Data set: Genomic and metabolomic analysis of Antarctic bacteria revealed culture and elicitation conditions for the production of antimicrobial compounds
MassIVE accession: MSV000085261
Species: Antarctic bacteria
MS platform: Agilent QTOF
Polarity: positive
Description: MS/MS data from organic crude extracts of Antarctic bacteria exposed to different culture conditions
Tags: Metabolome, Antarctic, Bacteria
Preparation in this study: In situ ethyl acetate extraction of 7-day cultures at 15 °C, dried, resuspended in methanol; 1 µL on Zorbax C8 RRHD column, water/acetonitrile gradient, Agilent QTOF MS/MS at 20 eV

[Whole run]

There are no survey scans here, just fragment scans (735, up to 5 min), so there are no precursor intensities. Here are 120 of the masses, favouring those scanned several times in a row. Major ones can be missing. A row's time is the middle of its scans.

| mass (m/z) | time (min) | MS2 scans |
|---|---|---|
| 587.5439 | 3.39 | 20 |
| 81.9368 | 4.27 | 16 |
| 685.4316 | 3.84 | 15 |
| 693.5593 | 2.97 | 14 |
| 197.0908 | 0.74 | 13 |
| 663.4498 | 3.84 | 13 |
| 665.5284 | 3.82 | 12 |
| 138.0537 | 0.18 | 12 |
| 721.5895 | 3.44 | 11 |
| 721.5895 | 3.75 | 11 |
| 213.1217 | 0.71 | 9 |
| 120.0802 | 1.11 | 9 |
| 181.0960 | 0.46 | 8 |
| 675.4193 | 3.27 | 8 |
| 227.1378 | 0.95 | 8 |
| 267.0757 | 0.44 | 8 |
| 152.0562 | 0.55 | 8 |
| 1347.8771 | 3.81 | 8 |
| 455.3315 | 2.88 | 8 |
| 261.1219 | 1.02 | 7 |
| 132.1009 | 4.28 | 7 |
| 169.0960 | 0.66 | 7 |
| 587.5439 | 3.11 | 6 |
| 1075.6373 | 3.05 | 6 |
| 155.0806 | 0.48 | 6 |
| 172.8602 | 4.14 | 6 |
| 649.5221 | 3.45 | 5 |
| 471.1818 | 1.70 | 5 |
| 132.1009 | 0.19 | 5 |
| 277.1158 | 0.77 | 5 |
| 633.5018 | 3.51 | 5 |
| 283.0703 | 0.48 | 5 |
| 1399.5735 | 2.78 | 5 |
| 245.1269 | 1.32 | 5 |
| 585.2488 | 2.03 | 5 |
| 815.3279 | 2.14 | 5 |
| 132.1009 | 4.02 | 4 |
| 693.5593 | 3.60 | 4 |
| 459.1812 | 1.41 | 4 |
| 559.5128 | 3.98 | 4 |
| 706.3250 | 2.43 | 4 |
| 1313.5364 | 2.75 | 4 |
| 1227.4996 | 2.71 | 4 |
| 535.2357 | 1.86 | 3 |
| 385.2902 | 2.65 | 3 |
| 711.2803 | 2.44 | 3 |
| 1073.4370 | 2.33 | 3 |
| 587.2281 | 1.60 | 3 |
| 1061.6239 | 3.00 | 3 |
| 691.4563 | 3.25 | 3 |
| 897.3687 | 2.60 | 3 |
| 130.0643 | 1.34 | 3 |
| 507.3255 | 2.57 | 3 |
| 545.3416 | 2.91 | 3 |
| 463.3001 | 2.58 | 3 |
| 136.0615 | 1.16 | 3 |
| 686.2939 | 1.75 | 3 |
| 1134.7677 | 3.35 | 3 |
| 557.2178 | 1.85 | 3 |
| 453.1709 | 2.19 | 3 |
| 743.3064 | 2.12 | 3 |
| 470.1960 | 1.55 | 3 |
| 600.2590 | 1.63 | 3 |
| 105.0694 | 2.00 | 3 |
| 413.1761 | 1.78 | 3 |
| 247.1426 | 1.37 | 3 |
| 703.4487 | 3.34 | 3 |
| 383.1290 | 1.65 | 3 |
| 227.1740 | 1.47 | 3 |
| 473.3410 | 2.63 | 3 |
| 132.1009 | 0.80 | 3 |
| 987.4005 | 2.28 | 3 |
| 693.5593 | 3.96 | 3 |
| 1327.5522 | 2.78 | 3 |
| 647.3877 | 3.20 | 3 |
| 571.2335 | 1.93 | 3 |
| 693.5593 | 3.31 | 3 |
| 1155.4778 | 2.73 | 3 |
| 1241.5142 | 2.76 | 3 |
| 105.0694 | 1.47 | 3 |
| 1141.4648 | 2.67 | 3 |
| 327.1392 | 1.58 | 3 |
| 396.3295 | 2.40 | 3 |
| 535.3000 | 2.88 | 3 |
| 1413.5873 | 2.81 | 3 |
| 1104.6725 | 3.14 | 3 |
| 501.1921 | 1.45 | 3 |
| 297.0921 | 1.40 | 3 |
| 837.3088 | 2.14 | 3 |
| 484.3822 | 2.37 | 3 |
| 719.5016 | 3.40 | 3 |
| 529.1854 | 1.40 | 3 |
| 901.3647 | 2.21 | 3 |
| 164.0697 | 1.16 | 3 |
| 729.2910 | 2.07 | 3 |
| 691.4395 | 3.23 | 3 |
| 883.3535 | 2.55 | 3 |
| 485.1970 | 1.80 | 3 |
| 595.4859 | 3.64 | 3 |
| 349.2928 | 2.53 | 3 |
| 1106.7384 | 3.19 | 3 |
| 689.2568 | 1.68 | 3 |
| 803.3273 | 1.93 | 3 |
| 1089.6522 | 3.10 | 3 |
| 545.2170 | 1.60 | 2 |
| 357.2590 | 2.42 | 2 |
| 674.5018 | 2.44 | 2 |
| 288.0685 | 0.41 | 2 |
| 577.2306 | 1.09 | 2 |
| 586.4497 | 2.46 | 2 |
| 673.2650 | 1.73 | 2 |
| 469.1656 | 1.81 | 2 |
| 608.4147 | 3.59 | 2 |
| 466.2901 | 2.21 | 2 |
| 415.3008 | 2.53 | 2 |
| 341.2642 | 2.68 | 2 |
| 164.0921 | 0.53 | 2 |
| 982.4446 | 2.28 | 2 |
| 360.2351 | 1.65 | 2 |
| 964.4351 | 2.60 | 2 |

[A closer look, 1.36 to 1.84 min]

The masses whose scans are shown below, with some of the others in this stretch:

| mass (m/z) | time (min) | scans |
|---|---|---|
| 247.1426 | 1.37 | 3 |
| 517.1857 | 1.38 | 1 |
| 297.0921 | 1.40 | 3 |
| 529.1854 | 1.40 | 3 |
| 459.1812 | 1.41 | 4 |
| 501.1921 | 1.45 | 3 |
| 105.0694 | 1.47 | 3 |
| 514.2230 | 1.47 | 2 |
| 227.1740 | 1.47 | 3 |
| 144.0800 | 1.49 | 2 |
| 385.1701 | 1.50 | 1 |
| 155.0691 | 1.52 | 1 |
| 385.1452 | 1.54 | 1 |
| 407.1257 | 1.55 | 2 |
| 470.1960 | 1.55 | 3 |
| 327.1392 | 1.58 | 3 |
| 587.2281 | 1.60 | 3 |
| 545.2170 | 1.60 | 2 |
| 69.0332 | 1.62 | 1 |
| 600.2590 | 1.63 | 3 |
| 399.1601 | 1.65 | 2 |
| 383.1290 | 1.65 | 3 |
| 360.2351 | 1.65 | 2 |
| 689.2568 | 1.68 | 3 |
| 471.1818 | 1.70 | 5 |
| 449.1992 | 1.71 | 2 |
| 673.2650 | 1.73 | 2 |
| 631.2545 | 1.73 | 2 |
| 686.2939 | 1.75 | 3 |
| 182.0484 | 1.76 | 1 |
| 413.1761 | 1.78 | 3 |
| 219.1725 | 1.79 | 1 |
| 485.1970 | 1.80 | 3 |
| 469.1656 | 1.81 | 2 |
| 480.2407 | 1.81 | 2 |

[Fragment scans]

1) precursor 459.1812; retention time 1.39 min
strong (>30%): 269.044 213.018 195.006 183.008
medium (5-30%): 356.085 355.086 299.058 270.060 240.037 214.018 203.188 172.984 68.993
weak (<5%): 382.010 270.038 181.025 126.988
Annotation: Likely formula C19H32O11 ([M+Na]+, ion C19H32NaO11+). Likely class: Carboxylic acids and derivatives. A better scan would help confirm this.
Fragment ions: 68.993 CH2NaO2+
Candidates for C19H32O11 [M+Na]+, with the chance of each: CC(O)CC(=O)OC(C)CC(=O)OC(C)CC(=O)OC(C)CC(=O)OCC(O)CO, p=0.35; not listed, p=0.65

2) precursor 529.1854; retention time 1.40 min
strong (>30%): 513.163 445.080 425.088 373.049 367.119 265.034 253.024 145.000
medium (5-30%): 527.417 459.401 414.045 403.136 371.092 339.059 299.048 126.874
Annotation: Best ion formula, uncertain: C32H25N4O4+. This ion alone may not settle the call.
Fragment ions: 403.136 C22H19N4O4+

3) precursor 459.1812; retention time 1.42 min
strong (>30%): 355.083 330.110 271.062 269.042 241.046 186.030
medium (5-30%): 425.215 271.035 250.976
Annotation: The ion is C19H32NaO11+. A better scan would help confirm this.

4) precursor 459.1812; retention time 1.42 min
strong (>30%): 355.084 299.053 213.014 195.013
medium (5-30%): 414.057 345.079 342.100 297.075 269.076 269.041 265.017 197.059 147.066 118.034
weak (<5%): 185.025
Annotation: The ion is C19H32NaO11+. A better scan would help confirm this.

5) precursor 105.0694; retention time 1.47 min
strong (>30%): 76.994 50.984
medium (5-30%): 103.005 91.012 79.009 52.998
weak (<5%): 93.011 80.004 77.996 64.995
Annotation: The ion is C8H9+. A better scan would help confirm this. Some main peaks are unassigned, so the spectrum may be mixed.

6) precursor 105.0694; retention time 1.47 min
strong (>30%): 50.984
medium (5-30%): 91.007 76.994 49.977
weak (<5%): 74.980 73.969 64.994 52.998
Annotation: The ion is C8H9+. A better scan would help confirm this. Some main peaks are unassigned, so the spectrum may be mixed.

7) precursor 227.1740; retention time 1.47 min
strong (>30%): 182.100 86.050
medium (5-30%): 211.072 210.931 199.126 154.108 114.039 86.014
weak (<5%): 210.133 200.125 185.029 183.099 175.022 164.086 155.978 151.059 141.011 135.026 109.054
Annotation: Best ion formula, uncertain: C12H23N2O2+. A better scan would help confirm this. Some main peaks are unassigned, so the spectrum may be mixed.

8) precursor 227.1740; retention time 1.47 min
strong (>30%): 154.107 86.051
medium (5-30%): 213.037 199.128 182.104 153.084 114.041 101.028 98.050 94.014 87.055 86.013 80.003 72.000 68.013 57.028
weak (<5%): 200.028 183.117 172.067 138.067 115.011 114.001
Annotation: Best ion formula, uncertain: C12H23N2O2+. A better scan would help confirm this. Some main peaks are unassigned, so the spectrum may be mixed.

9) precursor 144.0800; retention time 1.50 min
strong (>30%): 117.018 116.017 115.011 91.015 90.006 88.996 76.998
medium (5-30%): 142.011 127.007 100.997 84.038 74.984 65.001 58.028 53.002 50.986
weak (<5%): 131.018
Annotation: Best ion formula, uncertain: C10H10N+. A better scan would help confirm this. Some main peaks are unassigned, so the spectrum may be mixed.

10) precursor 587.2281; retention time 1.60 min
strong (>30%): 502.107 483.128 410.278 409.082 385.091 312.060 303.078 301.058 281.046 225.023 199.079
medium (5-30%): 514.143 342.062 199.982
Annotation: No annotation.

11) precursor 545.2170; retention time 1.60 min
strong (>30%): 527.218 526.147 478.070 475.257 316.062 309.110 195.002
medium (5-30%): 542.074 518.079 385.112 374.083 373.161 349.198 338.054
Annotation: Best ion formula, uncertain: C23H38NaO13+. A better scan would help confirm this.

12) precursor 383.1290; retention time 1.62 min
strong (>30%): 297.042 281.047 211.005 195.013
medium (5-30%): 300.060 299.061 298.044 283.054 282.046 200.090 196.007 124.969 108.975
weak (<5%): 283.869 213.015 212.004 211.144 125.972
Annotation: Best ion formula, uncertain: C16H24NaO9+. A better scan would help confirm this.

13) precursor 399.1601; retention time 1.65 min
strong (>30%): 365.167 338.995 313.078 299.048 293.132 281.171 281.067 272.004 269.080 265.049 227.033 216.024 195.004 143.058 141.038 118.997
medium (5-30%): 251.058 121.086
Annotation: The ion is C17H28NaO9+. A better scan would help confirm this.

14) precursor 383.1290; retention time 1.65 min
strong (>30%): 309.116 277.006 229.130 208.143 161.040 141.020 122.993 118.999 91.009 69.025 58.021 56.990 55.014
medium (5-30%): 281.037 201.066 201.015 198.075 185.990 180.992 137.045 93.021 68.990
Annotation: Best ion formula, uncertain: C16H24NaO9+. A better scan would help confirm this. Some main peaks are unassigned, so the spectrum may be mixed.

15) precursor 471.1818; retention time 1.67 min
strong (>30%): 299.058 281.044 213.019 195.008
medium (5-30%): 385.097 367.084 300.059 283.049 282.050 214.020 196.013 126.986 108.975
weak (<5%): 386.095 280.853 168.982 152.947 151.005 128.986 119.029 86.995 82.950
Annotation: [M+Na]+ of C20H32O11, probably CC(O)CC(=O)OC(C)CC(=O)OC(C)CC(=O)OC(C)CC(=O)OC(C)CC(=O)O. Likely class: Carboxylic acids and derivatives. A better scan would help confirm this.
Fragment ions: 281.044 C7H14NaO10+
Candidates for C20H32O11 [M+Na]+, with the chance of each: CC(O)CC(=O)OC(C)CC(=O)OC(C)CC(=O)OC(C)CC(=O)OC(C)CC(=O)O, p=0.73; not listed, p=0.27

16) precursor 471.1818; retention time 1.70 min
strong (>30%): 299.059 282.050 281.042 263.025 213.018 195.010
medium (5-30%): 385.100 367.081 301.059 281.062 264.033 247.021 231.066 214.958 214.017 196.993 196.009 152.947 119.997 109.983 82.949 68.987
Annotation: The ion is C20H32NaO11+. A better scan would help confirm this. Some main peaks are unassigned, so the spectrum may be mixed.

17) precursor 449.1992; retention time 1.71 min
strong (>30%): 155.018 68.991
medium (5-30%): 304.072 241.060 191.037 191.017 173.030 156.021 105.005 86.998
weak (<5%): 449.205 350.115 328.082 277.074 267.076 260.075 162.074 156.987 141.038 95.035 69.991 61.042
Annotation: Comes out with scan 15, and together they fit one molecule, C20H32O11, as [M+Na]+ there and [M+H]+ here. So this ion is probably C20H33O11+.

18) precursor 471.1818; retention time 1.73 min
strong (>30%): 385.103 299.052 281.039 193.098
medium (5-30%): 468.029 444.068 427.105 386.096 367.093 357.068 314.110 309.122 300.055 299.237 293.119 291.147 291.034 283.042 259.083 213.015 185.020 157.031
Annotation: The ion is C20H32NaO11+. A better scan would help confirm this.

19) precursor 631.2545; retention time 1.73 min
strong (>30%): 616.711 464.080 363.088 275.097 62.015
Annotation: Likely formula C27H44O15 ([M+Na]+, ion C27H44NaO15+). Likely class: Carboxylic acids and derivatives. A better scan would help confirm this.
Fragment ions: 275.097 C8H19O10+
Candidates for C27H44O15 [M+Na]+, with the chance of each: CC(O)CC(=O)OC(C)CC(=O)OC(C)CC(=O)OC(C)CC(=O)OC(C)CC(=O)OC(C)CC(=O)OCC(O)CO (in silico), p=0.15; CC(O)CC(=O)OC(C)CC(=O)OC(C)CC(=O)OCC(O)COC(=O)CC(C)OC(=O)CC(C)OC(=O)CC(C)O, p=0.04; not listed, p=0.81

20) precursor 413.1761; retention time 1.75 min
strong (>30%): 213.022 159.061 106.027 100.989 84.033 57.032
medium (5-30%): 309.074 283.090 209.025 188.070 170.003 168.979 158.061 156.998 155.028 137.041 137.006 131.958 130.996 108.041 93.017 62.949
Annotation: The ion is C18H30NaO9+. A better scan would help confirm this.

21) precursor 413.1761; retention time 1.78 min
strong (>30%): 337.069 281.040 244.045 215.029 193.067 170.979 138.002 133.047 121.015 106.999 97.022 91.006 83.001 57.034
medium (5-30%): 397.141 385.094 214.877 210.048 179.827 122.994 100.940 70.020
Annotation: The ion is C18H30NaO9+. A better scan would help confirm this. Some main peaks are unassigned, so the spectrum may be mixed.

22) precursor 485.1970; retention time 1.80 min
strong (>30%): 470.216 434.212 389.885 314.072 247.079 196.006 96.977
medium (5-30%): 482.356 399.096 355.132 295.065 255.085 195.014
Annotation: The ion is C21H34NaO11+. A better scan would help confirm this.

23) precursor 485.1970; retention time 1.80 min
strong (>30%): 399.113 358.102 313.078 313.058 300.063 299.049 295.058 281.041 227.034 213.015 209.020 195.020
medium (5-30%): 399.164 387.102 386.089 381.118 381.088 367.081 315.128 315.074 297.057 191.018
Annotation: The ion is C21H34NaO11+. A better scan would help confirm this.

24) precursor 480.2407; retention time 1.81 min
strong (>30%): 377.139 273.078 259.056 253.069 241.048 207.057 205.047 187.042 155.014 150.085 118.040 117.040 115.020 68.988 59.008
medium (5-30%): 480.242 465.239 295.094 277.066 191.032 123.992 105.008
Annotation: Best ion formula, uncertain: C21H38NO11+. This ion alone may not settle the call.

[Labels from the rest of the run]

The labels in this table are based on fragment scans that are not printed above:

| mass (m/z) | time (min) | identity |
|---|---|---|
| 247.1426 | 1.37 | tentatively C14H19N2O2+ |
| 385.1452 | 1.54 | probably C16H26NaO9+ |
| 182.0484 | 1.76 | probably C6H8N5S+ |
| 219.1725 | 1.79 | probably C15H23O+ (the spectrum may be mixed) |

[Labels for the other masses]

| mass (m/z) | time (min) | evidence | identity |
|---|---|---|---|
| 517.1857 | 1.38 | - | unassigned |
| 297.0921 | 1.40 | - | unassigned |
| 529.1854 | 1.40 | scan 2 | tentatively C32H25N4O4+ |
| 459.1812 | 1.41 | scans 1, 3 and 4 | probably C19H32O11 [M+Na]+ |
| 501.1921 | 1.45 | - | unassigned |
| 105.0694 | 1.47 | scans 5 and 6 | probably C8H9+ (the spectrum may be mixed) |
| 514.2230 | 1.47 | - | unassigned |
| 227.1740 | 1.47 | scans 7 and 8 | tentatively C12H23N2O2+ (the spectrum may be mixed) |
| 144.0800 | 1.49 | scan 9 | tentatively C10H10N+ (the spectrum may be mixed) |
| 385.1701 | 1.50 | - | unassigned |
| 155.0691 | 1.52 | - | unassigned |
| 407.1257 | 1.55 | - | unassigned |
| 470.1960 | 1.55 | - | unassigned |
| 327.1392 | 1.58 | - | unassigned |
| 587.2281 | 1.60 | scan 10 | unassigned |
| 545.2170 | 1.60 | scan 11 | tentatively C23H38NaO13+ |
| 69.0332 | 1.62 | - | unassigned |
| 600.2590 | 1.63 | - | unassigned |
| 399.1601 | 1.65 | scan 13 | probably C17H28NaO9+ |
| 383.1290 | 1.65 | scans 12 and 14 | tentatively C16H24NaO9+ |
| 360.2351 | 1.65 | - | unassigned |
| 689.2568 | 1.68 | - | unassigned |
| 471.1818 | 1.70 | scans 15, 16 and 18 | likely CC(O)CC(=O)OC(C)CC(=O)OC(C)CC(=O)OC(C)CC(=O)OC(C)CC(=O)O, C20H32O11 [M+Na]+ |
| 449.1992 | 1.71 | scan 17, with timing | probably [M+H]+ of the molecule that gives 471.1818 (C20H32O11) |
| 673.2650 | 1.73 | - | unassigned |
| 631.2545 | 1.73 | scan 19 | probably C27H44O15 [M+Na]+ |
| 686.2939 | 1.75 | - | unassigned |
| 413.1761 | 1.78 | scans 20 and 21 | probably C18H30NaO9+ |
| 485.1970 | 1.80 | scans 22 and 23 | probably C21H34NaO11+ |
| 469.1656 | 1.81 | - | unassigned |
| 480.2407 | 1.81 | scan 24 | tentatively C21H38NO11+ |

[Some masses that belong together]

- At 1.70 min, 2 masses probably come from one molecule, likely CC(O)CC(=O)OC(C)CC(=O)OC(C)CC(=O)OC(C)CC(=O)OC(C)CC(=O)O (C20H32O11): 471.1818 [M+Na]+ and 449.1992 [M+H]+.